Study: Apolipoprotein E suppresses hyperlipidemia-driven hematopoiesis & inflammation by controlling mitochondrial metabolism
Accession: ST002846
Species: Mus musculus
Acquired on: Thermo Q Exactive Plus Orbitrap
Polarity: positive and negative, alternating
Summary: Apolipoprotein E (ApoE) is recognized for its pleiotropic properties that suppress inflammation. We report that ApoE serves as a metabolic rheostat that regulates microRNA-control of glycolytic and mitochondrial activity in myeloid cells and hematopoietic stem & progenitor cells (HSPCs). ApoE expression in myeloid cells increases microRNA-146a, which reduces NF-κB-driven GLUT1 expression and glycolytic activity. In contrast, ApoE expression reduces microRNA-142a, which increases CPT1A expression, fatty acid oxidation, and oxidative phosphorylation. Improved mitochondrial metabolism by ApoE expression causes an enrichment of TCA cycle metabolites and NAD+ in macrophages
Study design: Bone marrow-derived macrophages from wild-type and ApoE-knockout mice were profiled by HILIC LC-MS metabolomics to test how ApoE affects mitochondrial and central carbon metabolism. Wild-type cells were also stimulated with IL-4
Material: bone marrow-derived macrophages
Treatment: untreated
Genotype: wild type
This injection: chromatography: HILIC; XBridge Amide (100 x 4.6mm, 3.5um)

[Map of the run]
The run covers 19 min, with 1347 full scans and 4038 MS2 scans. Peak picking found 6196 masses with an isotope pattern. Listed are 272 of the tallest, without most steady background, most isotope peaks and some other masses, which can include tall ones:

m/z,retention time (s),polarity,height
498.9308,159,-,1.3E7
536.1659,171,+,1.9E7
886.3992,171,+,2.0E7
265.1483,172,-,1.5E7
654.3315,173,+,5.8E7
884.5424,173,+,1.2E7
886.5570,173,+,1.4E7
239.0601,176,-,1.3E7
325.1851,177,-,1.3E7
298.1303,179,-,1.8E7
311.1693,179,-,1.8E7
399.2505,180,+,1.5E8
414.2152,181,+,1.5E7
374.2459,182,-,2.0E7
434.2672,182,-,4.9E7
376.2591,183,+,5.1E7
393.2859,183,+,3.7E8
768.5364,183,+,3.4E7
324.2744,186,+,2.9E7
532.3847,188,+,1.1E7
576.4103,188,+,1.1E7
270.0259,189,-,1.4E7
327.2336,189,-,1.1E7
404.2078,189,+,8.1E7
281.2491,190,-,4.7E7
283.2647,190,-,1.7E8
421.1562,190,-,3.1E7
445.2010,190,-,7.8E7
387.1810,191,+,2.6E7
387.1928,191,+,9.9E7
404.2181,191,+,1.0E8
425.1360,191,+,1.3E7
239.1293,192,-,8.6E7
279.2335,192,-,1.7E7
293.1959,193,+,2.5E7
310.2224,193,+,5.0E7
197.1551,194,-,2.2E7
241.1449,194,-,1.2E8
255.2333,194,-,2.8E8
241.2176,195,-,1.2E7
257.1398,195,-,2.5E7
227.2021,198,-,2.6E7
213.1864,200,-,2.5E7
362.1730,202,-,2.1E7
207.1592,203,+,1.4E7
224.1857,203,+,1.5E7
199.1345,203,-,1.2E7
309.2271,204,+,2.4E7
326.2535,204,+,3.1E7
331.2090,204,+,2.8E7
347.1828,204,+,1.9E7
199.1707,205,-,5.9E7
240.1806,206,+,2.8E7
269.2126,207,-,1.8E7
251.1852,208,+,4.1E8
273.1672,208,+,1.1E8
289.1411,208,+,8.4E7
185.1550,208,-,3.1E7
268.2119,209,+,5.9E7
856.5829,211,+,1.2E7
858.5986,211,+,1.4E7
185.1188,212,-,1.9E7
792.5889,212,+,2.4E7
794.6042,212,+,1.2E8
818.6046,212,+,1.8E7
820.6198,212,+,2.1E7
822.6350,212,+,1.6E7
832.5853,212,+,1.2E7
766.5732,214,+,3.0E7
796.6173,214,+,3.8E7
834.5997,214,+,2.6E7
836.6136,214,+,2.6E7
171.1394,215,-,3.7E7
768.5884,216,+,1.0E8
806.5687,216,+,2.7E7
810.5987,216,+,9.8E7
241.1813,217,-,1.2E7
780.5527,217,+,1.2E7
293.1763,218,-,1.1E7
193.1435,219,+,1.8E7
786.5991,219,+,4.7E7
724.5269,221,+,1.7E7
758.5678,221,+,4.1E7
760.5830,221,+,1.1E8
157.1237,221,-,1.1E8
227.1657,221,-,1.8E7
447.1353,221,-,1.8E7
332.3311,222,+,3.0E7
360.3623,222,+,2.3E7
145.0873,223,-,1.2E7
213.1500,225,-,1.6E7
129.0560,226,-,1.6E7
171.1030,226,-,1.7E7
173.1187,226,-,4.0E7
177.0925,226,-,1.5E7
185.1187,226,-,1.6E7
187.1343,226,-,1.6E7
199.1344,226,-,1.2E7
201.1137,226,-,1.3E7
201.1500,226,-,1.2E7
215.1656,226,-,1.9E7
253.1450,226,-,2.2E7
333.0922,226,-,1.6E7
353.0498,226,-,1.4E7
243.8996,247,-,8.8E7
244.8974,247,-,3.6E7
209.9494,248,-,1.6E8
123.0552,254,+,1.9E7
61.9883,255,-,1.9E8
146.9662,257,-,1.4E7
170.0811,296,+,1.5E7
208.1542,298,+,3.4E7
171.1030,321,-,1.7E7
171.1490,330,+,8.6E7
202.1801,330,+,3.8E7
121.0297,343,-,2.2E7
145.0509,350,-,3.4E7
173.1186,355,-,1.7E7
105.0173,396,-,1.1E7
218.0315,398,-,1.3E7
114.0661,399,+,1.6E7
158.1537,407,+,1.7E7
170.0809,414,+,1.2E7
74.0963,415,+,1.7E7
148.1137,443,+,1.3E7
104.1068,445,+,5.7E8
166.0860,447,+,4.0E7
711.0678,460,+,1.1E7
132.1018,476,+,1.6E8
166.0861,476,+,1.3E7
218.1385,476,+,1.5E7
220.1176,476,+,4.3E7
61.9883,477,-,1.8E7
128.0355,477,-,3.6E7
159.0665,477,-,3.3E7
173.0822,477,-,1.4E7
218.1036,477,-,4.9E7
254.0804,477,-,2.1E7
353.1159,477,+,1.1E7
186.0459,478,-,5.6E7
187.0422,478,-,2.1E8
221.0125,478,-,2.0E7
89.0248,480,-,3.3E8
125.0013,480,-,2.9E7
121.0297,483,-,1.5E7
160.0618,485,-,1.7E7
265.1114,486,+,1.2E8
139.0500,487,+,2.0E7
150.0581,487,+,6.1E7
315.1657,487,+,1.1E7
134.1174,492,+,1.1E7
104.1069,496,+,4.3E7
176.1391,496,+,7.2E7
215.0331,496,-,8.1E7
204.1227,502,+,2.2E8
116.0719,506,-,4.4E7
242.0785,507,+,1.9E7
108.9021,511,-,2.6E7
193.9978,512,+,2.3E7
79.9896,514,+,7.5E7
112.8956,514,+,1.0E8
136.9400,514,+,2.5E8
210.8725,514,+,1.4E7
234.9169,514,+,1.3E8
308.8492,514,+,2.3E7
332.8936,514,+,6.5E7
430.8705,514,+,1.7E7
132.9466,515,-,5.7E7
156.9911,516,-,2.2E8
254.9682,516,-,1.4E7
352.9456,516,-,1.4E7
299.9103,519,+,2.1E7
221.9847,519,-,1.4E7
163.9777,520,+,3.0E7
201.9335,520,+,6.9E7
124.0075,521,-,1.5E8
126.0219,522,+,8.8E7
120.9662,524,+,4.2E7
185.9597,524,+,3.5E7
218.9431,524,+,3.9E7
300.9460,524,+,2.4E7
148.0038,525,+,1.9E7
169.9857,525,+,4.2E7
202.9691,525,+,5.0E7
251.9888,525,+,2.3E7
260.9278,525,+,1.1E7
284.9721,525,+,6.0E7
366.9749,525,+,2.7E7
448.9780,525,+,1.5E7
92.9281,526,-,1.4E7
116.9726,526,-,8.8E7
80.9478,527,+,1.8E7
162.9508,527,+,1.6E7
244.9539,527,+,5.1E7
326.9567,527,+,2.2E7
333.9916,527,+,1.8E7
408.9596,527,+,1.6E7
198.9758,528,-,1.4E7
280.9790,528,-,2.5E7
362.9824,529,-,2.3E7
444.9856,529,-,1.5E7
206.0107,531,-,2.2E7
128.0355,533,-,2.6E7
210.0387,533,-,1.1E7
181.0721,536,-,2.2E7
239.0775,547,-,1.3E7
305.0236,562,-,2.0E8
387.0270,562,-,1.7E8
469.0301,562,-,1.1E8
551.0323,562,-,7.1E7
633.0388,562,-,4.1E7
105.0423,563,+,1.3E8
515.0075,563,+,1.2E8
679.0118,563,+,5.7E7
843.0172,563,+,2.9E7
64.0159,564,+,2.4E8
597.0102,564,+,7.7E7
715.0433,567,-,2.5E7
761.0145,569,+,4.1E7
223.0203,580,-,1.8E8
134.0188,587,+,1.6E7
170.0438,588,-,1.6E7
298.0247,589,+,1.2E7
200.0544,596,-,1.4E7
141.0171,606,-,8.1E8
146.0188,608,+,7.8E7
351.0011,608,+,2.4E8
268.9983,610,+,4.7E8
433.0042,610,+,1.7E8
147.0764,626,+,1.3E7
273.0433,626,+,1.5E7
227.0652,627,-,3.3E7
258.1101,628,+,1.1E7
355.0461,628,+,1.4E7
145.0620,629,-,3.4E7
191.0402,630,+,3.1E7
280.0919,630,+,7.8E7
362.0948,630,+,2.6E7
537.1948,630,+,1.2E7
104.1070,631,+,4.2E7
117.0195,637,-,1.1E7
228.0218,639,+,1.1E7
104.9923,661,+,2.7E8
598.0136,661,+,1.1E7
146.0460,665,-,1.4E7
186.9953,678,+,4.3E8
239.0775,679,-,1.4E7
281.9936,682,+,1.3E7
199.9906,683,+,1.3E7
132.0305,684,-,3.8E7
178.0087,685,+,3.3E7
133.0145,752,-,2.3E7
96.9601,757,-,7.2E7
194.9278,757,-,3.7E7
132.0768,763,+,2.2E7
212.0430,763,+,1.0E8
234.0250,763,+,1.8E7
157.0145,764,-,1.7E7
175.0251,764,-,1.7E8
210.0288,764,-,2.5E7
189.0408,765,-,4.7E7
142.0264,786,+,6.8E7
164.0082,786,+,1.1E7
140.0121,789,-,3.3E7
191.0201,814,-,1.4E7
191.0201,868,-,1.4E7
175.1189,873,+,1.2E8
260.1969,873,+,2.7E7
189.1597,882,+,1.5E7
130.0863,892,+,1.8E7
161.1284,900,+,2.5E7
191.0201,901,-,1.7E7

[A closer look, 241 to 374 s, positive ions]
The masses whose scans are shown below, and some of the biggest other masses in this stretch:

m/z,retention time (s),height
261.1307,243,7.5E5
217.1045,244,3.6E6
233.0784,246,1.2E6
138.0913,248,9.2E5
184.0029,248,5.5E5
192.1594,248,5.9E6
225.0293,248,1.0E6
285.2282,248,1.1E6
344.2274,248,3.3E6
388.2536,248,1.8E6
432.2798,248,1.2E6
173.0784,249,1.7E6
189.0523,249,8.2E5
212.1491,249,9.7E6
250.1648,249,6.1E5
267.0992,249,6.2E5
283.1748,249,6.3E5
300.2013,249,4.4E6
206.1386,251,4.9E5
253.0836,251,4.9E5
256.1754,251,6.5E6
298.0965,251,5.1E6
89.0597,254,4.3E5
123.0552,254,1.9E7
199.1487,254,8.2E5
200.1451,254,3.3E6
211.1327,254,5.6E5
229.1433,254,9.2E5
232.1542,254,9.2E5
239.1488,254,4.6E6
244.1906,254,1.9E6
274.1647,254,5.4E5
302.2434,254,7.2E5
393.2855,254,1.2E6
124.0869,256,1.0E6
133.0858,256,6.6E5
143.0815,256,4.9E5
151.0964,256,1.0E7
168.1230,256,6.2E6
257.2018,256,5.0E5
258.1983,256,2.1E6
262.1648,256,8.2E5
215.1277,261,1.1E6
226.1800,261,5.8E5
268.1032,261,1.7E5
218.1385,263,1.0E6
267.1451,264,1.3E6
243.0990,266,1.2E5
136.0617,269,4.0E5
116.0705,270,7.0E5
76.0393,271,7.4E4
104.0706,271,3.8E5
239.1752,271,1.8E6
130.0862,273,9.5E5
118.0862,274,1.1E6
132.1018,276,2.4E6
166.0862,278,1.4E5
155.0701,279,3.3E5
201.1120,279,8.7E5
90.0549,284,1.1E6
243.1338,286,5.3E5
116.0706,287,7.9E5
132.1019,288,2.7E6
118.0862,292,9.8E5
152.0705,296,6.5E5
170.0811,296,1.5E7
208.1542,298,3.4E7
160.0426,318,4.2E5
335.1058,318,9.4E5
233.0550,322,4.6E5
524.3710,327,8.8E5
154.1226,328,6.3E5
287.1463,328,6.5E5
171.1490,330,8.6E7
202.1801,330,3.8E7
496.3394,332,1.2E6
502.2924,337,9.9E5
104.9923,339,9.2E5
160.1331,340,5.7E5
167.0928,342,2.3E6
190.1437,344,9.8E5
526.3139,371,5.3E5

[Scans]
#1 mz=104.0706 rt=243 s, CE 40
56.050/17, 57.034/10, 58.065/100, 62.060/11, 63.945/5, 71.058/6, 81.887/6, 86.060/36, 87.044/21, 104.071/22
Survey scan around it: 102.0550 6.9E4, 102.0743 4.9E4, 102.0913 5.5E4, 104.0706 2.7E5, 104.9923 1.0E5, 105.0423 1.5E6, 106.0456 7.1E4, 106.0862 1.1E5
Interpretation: C4H10NO2+; most likely C4H9NO2 as [M+H]+. No structure assigned.
Fragment ions:
104.071: precursor
87.044: C4H7O2+
86.060: C4H8NO+
62.060: C2H8NO+
58.065: C3H8N+
57.034: C3H5O+
56.050: C3H6N+

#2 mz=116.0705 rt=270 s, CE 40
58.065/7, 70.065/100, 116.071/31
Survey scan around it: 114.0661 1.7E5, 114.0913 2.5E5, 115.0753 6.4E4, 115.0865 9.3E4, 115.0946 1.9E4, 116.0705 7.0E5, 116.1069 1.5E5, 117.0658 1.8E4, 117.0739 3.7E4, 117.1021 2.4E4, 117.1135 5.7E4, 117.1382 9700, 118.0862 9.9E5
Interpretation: [M+H]+ of C5H9NO2; probably Proline, O=C(O)C1CCCN1 or a near isomer. Class: Carboxylic acids and derivatives.
Ranked candidates for C5H9NO2 [M+H]+:
Proline, O=C(O)C1CCCN1: 49%
something else: 51%
Fragment ions:
116.071: precursor
70.065: C4H8N+
58.065: C3H8N+

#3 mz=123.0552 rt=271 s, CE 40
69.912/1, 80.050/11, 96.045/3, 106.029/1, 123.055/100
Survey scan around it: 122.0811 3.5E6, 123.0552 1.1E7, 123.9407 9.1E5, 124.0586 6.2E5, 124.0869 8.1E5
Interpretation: [M+H]+ of C6H6N2O; probably Nicotinamide, NC(=O)c1cccnc1 or a near isomer. Class: Pyridines and derivatives.
Ranked candidates for C6H6N2O [M+H]+:
Nicotinamide, NC(=O)c1cccnc1: 44%
something else: 56%
Fragment ions:
123.055: precursor
106.029: C6H4NO+
96.045: C5H6NO+
80.050: C5H6N+

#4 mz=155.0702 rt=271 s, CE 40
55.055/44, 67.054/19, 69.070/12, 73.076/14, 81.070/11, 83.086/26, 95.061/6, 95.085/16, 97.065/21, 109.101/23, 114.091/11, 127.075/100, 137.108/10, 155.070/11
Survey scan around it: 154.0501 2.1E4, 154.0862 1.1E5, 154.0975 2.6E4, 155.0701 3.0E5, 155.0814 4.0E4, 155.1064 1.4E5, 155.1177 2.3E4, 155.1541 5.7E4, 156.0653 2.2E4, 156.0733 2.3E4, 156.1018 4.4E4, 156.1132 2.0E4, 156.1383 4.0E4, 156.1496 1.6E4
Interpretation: Composition C8H11O3+; not identified further.
Fragment ions:
155.070: precursor
127.075: C7H11O2+
97.065: C6H9O+
83.086: C6H11+
81.070: C6H9+
69.070: C5H9+
67.054: C5H7+
55.055: C4H7+

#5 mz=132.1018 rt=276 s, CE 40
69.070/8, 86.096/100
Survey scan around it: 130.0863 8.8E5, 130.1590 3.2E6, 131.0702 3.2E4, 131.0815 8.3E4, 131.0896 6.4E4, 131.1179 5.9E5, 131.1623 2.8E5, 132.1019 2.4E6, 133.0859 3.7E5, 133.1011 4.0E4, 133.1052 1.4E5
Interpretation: [M+H]+ of C6H13NO2; a weak lead is Isoleucine, CCC(C)C(N)C(=O)O or something close to it. Class: Carboxylic acids and derivatives.
Ranked candidates for C6H13NO2 [M+H]+:
Isoleucine, CCC(C)C(N)C(=O)O: 32%
Leucine, CC(C)CC(N)C(=O)O: 9%
Norleucine, CCCCC(N)C(=O)O: 3%
something else: 56%
Fragment ions:
86.096: C5H12N+
69.070: C5H9+

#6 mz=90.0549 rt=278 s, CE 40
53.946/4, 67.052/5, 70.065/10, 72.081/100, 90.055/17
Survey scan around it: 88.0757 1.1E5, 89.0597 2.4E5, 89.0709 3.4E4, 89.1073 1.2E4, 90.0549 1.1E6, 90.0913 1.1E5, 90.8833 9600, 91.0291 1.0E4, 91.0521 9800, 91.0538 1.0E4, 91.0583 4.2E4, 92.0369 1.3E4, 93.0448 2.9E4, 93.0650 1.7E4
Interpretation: Tentative composition C3H8NO2+. Some main peaks are unassigned, so the spectrum may be mixed.

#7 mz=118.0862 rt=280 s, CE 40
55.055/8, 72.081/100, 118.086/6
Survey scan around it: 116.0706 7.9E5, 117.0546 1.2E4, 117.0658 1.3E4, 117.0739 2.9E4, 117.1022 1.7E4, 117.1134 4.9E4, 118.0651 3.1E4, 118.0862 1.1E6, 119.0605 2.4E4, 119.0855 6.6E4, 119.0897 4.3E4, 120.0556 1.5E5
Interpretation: Composition C5H12NO2+; not identified further. Class: Carboxylic acids and derivatives.
Fragment ions:
118.086: precursor
72.081: C4H10N+
55.055: C4H7+

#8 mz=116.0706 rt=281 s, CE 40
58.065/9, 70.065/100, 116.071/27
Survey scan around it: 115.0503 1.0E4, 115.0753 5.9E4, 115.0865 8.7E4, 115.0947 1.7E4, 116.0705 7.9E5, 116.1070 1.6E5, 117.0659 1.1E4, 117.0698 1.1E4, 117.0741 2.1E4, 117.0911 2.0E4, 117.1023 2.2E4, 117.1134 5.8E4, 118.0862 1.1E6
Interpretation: [M+H]+ of C5H9NO2; probably Proline, O=C(O)C1CCCN1 or a near isomer. Class: Carboxylic acids and derivatives.
Ranked candidates for C5H9NO2 [M+H]+:
Proline, O=C(O)C1CCCN1: 49%
something else: 51%
Fragment ions:
116.071: precursor
70.065: C4H8N+
58.065: C3H8N+

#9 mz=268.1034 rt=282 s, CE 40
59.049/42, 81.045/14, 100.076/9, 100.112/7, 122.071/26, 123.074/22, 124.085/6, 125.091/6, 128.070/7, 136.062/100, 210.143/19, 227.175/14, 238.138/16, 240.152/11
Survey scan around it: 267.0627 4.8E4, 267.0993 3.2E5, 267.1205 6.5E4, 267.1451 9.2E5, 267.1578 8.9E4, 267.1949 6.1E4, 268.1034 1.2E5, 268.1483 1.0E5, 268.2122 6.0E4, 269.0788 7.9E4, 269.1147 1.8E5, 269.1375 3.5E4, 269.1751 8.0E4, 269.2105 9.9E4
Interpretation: Tentative composition C10H14N5O4+. A better scan would help confirm this. The spectrum may be mixed.
Ranked candidates for C10H13N5O4 [M+H]+:
Adenosine, Nc1ncnc2c1ncn2C1OC(CO)C(O)C1O: 27%
2-(hydroxymethyl)-5-(2-imino-1H-purin-9-yl)oxolane-3,4-diol, N=c1nc2c(c[nH]1)ncn2C1OC(CO)C(O)C1O: 3%
something else: 70%
Fragment ions:
136.062: C5H6N5+
128.070: C6H10NO2+
122.071: C6H8N3+
100.076: C5H10NO+
81.045: C4H5N2+
59.049: C3H7O+

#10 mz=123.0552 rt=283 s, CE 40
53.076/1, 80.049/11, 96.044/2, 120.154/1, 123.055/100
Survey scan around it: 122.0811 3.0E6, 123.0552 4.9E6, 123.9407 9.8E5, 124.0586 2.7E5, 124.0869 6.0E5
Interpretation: C6H7N2O+; most likely C6H6N2O as [M+H]+. No structure assigned.
Fragment ions:
123.055: precursor
96.044: C5H6NO+
80.049: C5H6N+

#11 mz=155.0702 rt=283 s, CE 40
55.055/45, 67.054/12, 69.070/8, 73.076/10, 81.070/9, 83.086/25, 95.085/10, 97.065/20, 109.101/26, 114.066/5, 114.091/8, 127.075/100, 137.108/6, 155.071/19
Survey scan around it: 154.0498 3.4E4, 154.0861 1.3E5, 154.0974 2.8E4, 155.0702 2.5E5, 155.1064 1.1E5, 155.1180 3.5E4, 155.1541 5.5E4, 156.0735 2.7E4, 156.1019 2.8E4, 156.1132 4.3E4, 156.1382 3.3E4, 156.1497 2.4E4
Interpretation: Composition C8H11O3+; not identified further.
Fragment ions:
155.071: precursor
127.075: C7H11O2+
97.065: C6H9O+
83.086: C6H11+
81.070: C6H9+
69.070: C5H9+
67.054: C5H7+
55.055: C4H7+

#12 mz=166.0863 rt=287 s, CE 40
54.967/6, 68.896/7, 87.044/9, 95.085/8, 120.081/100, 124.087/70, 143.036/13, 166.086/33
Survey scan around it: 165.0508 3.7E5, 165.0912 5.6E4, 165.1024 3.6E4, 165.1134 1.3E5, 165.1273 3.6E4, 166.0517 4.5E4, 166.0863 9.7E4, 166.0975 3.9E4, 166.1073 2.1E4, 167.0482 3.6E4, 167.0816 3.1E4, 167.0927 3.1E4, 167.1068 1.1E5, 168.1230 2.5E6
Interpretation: Precursor loses CH2O2 to 120.081. Small ions: 120.081 C8H10N+, 95.085 C7H11+, 87.044 C4H7O2+. Commonly read as 120.081 (phenylalanine immonium), though other structures fit. No formula scored well. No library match. The spectrum may be mixed.

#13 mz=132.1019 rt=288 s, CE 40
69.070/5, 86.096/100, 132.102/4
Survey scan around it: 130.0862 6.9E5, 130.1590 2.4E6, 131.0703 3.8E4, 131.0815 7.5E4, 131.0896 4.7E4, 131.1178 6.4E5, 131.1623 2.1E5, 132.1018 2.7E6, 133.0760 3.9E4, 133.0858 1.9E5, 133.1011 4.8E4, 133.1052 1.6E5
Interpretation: [M+H]+ of C6H13NO2; a weak lead is Isoleucine, CCC(C)C(N)C(=O)O or something close to it. Class: Carboxylic acids and derivatives.
Ranked candidates for C6H13NO2 [M+H]+:
Isoleucine, CCC(C)C(N)C(=O)O: 32%
Leucine, CC(C)CC(N)C(=O)O: 9%
Norleucine, CCCCC(N)C(=O)O: 3%
something else: 56%
Fragment ions:
132.102: precursor
86.096: C5H12N+
69.070: C5H9+

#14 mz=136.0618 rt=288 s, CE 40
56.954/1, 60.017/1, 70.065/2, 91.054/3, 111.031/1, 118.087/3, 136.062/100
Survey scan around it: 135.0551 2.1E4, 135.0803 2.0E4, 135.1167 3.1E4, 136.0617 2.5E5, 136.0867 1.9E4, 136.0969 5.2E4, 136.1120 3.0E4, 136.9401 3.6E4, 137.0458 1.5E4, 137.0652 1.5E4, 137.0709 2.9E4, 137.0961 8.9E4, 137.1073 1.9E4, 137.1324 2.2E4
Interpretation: Composition C5H6N5+; not identified further. A better scan would help confirm this.

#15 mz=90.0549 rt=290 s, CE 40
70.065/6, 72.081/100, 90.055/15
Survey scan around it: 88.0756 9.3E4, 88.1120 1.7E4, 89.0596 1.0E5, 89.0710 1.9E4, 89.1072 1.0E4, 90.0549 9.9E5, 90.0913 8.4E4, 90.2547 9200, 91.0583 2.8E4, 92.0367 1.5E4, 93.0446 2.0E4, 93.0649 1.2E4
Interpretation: Composition C3H8NO2+; not identified further. Some main peaks are unassigned, so the spectrum may be mixed.

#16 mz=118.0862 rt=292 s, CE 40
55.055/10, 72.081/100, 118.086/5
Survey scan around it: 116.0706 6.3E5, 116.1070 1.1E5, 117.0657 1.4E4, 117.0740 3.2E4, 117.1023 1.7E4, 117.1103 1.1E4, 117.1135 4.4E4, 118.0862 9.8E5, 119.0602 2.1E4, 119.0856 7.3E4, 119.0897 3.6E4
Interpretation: Composition C5H12NO2+; not identified further. Class: Carboxylic acids and derivatives.
Fragment ions:
118.086: precursor
72.081: C4H10N+
55.055: C4H7+

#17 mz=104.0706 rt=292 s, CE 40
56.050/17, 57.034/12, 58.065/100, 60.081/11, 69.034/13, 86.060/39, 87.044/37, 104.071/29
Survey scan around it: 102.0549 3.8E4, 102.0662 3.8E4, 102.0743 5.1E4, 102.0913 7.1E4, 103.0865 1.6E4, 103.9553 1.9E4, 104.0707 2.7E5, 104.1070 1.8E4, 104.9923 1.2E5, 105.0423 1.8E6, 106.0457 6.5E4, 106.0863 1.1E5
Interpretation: C4H10NO2+; most likely C4H9NO2 as [M+H]+. No structure assigned.
Fragment ions:
104.071: precursor
87.044: C4H7O2+
86.060: C4H8NO+
69.034: C4H5O+
60.081: C3H10N+
58.065: C3H8N+
57.034: C3H5O+
56.050: C3H6N+

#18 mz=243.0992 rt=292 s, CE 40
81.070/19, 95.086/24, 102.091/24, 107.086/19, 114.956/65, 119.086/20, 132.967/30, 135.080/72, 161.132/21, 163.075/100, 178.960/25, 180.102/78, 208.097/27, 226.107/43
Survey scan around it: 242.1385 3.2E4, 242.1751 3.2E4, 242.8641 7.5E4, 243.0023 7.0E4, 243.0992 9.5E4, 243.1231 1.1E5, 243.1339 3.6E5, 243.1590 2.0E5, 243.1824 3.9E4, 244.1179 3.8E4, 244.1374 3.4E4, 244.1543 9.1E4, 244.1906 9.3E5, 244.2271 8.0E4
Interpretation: Tentative composition C8H20O6P+. A better scan would help confirm this. Some main peaks are unassigned, so the spectrum may be mixed. The spectrum may be mixed.

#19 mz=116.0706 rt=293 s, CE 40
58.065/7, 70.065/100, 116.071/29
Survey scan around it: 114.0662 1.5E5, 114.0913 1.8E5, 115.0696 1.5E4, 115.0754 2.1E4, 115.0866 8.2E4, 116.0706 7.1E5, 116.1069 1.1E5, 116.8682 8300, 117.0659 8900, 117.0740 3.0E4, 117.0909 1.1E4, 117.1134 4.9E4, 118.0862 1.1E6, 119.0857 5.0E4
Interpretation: [M+H]+ of C5H9NO2; probably Proline, O=C(O)C1CCCN1 or a near isomer. Class: Carboxylic acids and derivatives.
Ranked candidates for C5H9NO2 [M+H]+:
Proline, O=C(O)C1CCCN1: 49%
something else: 51%
Fragment ions:
116.071: precursor
70.065: C4H8N+
58.065: C3H8N+

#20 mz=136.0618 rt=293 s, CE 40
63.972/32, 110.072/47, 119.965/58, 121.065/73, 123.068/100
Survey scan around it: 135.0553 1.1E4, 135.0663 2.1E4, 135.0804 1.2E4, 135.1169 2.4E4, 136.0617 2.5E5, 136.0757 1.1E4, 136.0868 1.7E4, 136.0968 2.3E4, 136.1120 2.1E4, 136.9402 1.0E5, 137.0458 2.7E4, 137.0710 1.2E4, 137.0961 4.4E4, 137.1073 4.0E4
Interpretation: Tentative composition C5H6N5+. Some main peaks are unassigned, so the spectrum may be mixed.

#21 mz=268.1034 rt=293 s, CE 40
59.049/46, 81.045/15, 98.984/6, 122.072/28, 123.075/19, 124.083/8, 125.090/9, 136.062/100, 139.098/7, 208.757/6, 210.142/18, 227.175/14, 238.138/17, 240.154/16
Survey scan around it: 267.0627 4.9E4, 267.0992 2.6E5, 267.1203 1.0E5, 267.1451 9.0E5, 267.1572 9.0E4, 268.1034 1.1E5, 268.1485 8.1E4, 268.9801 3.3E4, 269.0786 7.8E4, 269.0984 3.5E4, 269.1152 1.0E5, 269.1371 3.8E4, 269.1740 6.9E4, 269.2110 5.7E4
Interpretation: Tentative composition C10H14N5O4+. A better scan would help confirm this. The spectrum may be mixed.
Ranked candidates for C10H13N5O4 [M+H]+:
Adenosine, Nc1ncnc2c1ncn2C1OC(CO)C(O)C1O: 24%
2-(hydroxymethyl)-5-(2-imino-1H-purin-9-yl)oxolane-3,4-diol, N=c1nc2c(c[nH]1)ncn2C1OC(CO)C(O)C1O: 3%
something else: 73%
Fragment ions:
139.098: C6H11N4+
136.062: C5H6N5+
122.072: C6H8N3+
81.045: C4H5N2+
59.049: C3H7O+

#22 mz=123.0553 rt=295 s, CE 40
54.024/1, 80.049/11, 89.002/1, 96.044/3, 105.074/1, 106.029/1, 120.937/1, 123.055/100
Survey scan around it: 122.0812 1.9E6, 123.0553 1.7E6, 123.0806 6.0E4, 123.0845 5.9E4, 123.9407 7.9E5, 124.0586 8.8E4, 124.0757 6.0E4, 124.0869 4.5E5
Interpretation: [M+H]+ of C6H6N2O; a weak lead is Nicotinamide, NC(=O)c1cccnc1 or something close to it. Class: Pyridines and derivatives.
Ranked candidates for C6H6N2O [M+H]+:
Nicotinamide, NC(=O)c1cccnc1: 43%
something else: 57%
Fragment ions:
123.055: precursor
106.029: C6H4NO+
96.044: C5H6NO+
80.049: C5H6N+

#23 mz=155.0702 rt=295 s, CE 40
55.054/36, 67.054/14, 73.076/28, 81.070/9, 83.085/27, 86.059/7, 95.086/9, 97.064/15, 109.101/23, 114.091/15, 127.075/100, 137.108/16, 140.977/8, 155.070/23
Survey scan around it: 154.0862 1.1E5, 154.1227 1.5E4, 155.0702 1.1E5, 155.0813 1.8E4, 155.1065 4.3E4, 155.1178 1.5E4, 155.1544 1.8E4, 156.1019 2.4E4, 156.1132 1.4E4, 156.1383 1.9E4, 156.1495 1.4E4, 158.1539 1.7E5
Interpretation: Composition C8H11O3+; not identified further.
Fragment ions:
155.070: precursor
127.075: C7H11O2+
97.064: C6H9O+
83.085: C6H11+
81.070: C6H9+
67.054: C5H7+
55.054: C4H7+

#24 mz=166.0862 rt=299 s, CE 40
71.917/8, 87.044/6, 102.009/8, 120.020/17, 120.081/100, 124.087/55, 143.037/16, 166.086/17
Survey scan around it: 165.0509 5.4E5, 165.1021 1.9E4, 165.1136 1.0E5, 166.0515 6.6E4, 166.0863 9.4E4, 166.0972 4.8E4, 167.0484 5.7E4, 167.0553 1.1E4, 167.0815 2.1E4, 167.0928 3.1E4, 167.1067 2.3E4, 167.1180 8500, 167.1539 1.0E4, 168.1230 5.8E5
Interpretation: [M+H]+ of C9H11NO2; probably Phenylalanine, NC(Cc1ccccc1)C(=O)O or a near isomer. The spectrum may be mixed.
Ranked candidates for C9H11NO2 [M+H]+:
Phenylalanine, NC(Cc1ccccc1)C(=O)O: 45%
something else: 55%
Fragment ions:
166.086: precursor
120.081: C8H10N+
120.020: C7H4O2+•
87.044: C4H7O2+

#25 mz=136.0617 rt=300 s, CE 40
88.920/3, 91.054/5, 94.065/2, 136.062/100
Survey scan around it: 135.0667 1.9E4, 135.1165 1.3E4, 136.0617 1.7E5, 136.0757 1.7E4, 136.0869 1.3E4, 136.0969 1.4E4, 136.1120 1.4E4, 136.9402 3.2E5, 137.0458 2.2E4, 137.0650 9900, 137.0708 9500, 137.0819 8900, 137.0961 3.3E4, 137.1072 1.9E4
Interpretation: Tentative composition C5H6N5+.

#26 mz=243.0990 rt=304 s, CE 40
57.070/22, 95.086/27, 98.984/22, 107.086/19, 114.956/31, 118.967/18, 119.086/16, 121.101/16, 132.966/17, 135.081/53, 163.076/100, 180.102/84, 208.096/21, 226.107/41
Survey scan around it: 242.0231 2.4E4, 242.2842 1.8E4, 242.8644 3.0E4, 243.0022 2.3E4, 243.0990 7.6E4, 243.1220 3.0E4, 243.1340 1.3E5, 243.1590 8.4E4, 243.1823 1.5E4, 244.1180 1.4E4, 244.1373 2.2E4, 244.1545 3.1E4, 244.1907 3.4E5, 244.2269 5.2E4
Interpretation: Tentative composition C8H20O6P+. A better scan would help confirm this. Some main peaks are unassigned, so the spectrum may be mixed. The spectrum may be mixed.

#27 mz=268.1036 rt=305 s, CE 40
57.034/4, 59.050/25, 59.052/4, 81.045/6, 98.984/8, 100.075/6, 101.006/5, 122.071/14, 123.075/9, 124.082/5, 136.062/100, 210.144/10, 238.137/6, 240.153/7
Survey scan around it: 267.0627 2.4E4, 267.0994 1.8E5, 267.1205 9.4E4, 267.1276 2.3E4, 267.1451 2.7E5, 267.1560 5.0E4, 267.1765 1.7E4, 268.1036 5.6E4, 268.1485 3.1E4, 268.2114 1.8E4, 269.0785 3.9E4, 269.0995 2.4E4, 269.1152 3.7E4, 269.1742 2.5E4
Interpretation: [M+H]+ of C10H13N5O4; a weak lead is Adenosine, Nc1ncnc2c1ncn2C1OC(CO)C(O)C1O or something close to it. The spectrum may be mixed.
Ranked candidates for C10H13N5O4 [M+H]+:
Adenosine, Nc1ncnc2c1ncn2C1OC(CO)C(O)C1O: 30%
something else: 70%
Fragment ions:
136.062: C5H6N5+
122.071: C6H8N3+
100.075: C5H10NO+
81.045: C4H5N2+
59.050: C3H7O+
57.034: C3H5O+

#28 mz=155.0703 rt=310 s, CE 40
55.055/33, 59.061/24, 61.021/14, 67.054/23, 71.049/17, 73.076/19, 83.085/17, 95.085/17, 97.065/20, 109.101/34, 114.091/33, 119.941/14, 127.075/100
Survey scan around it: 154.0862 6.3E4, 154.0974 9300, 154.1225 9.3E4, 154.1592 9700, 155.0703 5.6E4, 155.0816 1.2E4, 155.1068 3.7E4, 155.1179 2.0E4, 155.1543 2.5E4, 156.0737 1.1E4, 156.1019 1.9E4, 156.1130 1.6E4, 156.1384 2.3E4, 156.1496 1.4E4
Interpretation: Composition C8H11O3+; not identified further.
Fragment ions:
127.075: C7H11O2+
97.065: C6H9O+
83.085: C6H11+
71.049: C4H7O+
67.054: C5H7+
55.055: C4H7+

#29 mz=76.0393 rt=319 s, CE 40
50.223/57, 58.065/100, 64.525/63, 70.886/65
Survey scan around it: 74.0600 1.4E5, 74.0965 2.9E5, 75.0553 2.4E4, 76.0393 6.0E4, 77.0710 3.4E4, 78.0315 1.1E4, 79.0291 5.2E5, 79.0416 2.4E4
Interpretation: Composition C2H6NO2+; not identified further. A better scan would help confirm this. Some main peaks are unassigned, so the spectrum may be mixed.

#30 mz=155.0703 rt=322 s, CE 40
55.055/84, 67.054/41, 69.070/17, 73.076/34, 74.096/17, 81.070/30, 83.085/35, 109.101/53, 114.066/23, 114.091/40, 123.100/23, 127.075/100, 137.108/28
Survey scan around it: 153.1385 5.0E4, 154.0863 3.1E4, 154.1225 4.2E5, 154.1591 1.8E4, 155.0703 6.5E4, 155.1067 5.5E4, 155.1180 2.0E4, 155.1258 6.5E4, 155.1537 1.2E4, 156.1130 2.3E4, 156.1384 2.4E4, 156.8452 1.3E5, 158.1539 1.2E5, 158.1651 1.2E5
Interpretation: Composition C8H11O3+; not identified further.
Fragment ions:
127.075: C7H11O2+
83.085: C6H11+
81.070: C6H9+
69.070: C5H9+
67.054: C5H7+
55.055: C4H7+

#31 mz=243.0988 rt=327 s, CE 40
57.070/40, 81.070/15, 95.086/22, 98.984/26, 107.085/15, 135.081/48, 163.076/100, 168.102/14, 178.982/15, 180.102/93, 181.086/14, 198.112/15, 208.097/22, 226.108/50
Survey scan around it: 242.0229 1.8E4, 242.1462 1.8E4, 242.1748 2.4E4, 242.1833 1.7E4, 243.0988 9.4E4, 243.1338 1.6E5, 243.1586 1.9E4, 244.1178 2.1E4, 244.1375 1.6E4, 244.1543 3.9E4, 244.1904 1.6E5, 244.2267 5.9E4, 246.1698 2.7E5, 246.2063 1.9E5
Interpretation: C8H20O6P+; most likely C8H19O6P as [M+H]+. No structure assigned. Some main peaks are unassigned, so the spectrum may be mixed. The spectrum may be mixed.

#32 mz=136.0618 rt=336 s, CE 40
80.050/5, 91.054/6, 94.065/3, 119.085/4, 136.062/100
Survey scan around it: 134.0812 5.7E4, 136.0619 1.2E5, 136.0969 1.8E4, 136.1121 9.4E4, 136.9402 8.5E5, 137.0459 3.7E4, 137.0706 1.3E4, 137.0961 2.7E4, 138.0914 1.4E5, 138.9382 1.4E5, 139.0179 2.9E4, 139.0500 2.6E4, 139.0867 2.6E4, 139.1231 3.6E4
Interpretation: Tentative composition C5H6N5+. May be an in-source fragment.

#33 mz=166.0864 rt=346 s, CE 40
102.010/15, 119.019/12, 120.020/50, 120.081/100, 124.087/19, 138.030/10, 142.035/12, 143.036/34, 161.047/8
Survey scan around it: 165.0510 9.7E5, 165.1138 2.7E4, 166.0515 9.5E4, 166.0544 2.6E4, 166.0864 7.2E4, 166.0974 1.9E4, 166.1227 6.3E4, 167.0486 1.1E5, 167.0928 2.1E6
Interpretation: [M+H]+ of C9H11NO2; a weak lead is Phenylalanine, NC(Cc1ccccc1)C(=O)O or something close to it. The spectrum may be mixed.

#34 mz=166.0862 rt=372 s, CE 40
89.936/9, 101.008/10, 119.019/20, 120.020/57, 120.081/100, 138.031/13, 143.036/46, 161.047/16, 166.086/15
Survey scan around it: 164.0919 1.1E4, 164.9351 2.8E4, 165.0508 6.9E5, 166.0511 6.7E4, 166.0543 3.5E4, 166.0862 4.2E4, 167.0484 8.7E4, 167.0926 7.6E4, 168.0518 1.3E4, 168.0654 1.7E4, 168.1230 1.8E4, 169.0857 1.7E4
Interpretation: [M+H]+ of C9H11NO2; a weak lead is Phenylalanine, NC(Cc1ccccc1)C(=O)O or something close to it. The spectrum may be mixed.

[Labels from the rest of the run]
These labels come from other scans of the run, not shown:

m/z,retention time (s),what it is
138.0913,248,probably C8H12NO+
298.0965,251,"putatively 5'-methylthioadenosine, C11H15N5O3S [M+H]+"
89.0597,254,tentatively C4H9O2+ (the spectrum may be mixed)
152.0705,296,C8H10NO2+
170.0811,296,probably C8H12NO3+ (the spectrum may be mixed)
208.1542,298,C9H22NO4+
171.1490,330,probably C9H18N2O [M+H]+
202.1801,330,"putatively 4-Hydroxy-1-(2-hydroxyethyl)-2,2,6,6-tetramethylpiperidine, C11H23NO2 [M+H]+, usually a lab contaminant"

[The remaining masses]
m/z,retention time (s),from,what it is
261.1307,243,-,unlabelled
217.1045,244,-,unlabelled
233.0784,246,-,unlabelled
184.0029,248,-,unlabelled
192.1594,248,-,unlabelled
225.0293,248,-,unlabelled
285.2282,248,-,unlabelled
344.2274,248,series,"probably a PEG-type polymer or detergent, in a series 44.026 Da apart in neutral mass"
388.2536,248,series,"probably a PEG-type polymer or detergent, in a series 44.026 Da apart in neutral mass"
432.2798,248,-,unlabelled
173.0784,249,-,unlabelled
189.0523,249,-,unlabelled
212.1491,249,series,"probably a PEG-type polymer or detergent, in a series 44.026 Da apart in neutral mass"
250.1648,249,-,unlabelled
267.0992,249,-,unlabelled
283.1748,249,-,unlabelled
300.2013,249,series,"probably a PEG-type polymer or detergent, in a series 44.026 Da apart in neutral mass"
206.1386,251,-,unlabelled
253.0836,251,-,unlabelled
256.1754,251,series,"probably a PEG-type polymer or detergent, in a series 44.026 Da apart in neutral mass"
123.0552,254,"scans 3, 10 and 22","likely Nicotinamide or an isomer, C6H6N2O [M+H]+"
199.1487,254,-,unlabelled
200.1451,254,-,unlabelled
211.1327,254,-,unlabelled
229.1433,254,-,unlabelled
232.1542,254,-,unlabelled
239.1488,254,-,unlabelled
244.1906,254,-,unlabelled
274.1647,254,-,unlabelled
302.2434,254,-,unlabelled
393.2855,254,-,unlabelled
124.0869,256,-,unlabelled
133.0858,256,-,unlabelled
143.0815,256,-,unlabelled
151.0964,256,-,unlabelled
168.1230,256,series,"probably a PEG-type polymer or detergent, in a series 44.026 Da apart in neutral mass"
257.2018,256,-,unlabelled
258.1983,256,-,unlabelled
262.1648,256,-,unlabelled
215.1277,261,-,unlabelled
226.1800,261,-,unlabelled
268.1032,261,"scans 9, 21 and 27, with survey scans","probably an isotope peak of 266.1053, and not the ion that its scan alone suggests"
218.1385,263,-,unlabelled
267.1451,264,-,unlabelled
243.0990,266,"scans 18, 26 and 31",probably C8H19O6P [M+H]+ (the spectrum may be mixed)
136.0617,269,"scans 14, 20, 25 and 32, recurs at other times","probably C5H6N5+ (perhaps background, or a peak's tail)"
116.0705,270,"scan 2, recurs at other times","likely Proline or an isomer, C5H9NO2 [M+H]+ (perhaps background, or a peak's tail)"
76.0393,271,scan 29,probably C2H6NO2+ (the spectrum may be mixed)
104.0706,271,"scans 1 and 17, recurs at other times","probably C4H9NO2 [M+H]+ (perhaps background, or a peak's tail)"
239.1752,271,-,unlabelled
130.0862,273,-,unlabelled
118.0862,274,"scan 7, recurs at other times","C5H12NO2+ (perhaps background, or a peak's tail)"
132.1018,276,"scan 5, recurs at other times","tentatively Isoleucine or an isomer, C6H13NO2 [M+H]+ (perhaps background, or a peak's tail)"
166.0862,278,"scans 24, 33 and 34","likely Phenylalanine or an isomer, C9H11NO2 [M+H]+ (the spectrum may be mixed)"
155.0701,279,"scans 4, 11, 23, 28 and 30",C8H11O3+
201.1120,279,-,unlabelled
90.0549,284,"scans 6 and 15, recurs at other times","tentatively C3H8NO2+ (the spectrum may be mixed) (perhaps background, or a peak's tail)"
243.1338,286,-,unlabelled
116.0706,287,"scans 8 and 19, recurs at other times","likely Proline or an isomer, C5H9NO2 [M+H]+ (perhaps background, or a peak's tail)"
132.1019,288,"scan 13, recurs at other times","tentatively Isoleucine or an isomer, C6H13NO2 [M+H]+ (perhaps background, or a peak's tail)"
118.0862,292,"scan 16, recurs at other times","C5H12NO2+ (perhaps background, or a peak's tail)"
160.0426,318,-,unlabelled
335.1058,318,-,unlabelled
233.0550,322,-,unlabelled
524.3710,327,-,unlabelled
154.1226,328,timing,probably [M+H-NH3]+ of the molecule that gives 171.1490 (C9H18N2O)
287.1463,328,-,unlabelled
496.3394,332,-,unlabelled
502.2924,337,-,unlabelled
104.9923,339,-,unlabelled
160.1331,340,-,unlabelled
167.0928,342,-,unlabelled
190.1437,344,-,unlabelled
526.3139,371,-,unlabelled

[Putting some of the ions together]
- At 330 s, 2 masses probably come from one molecule, C9H18N2O: 171.1490 [M+H]+ and 154.1226 [M+H-NH3]+.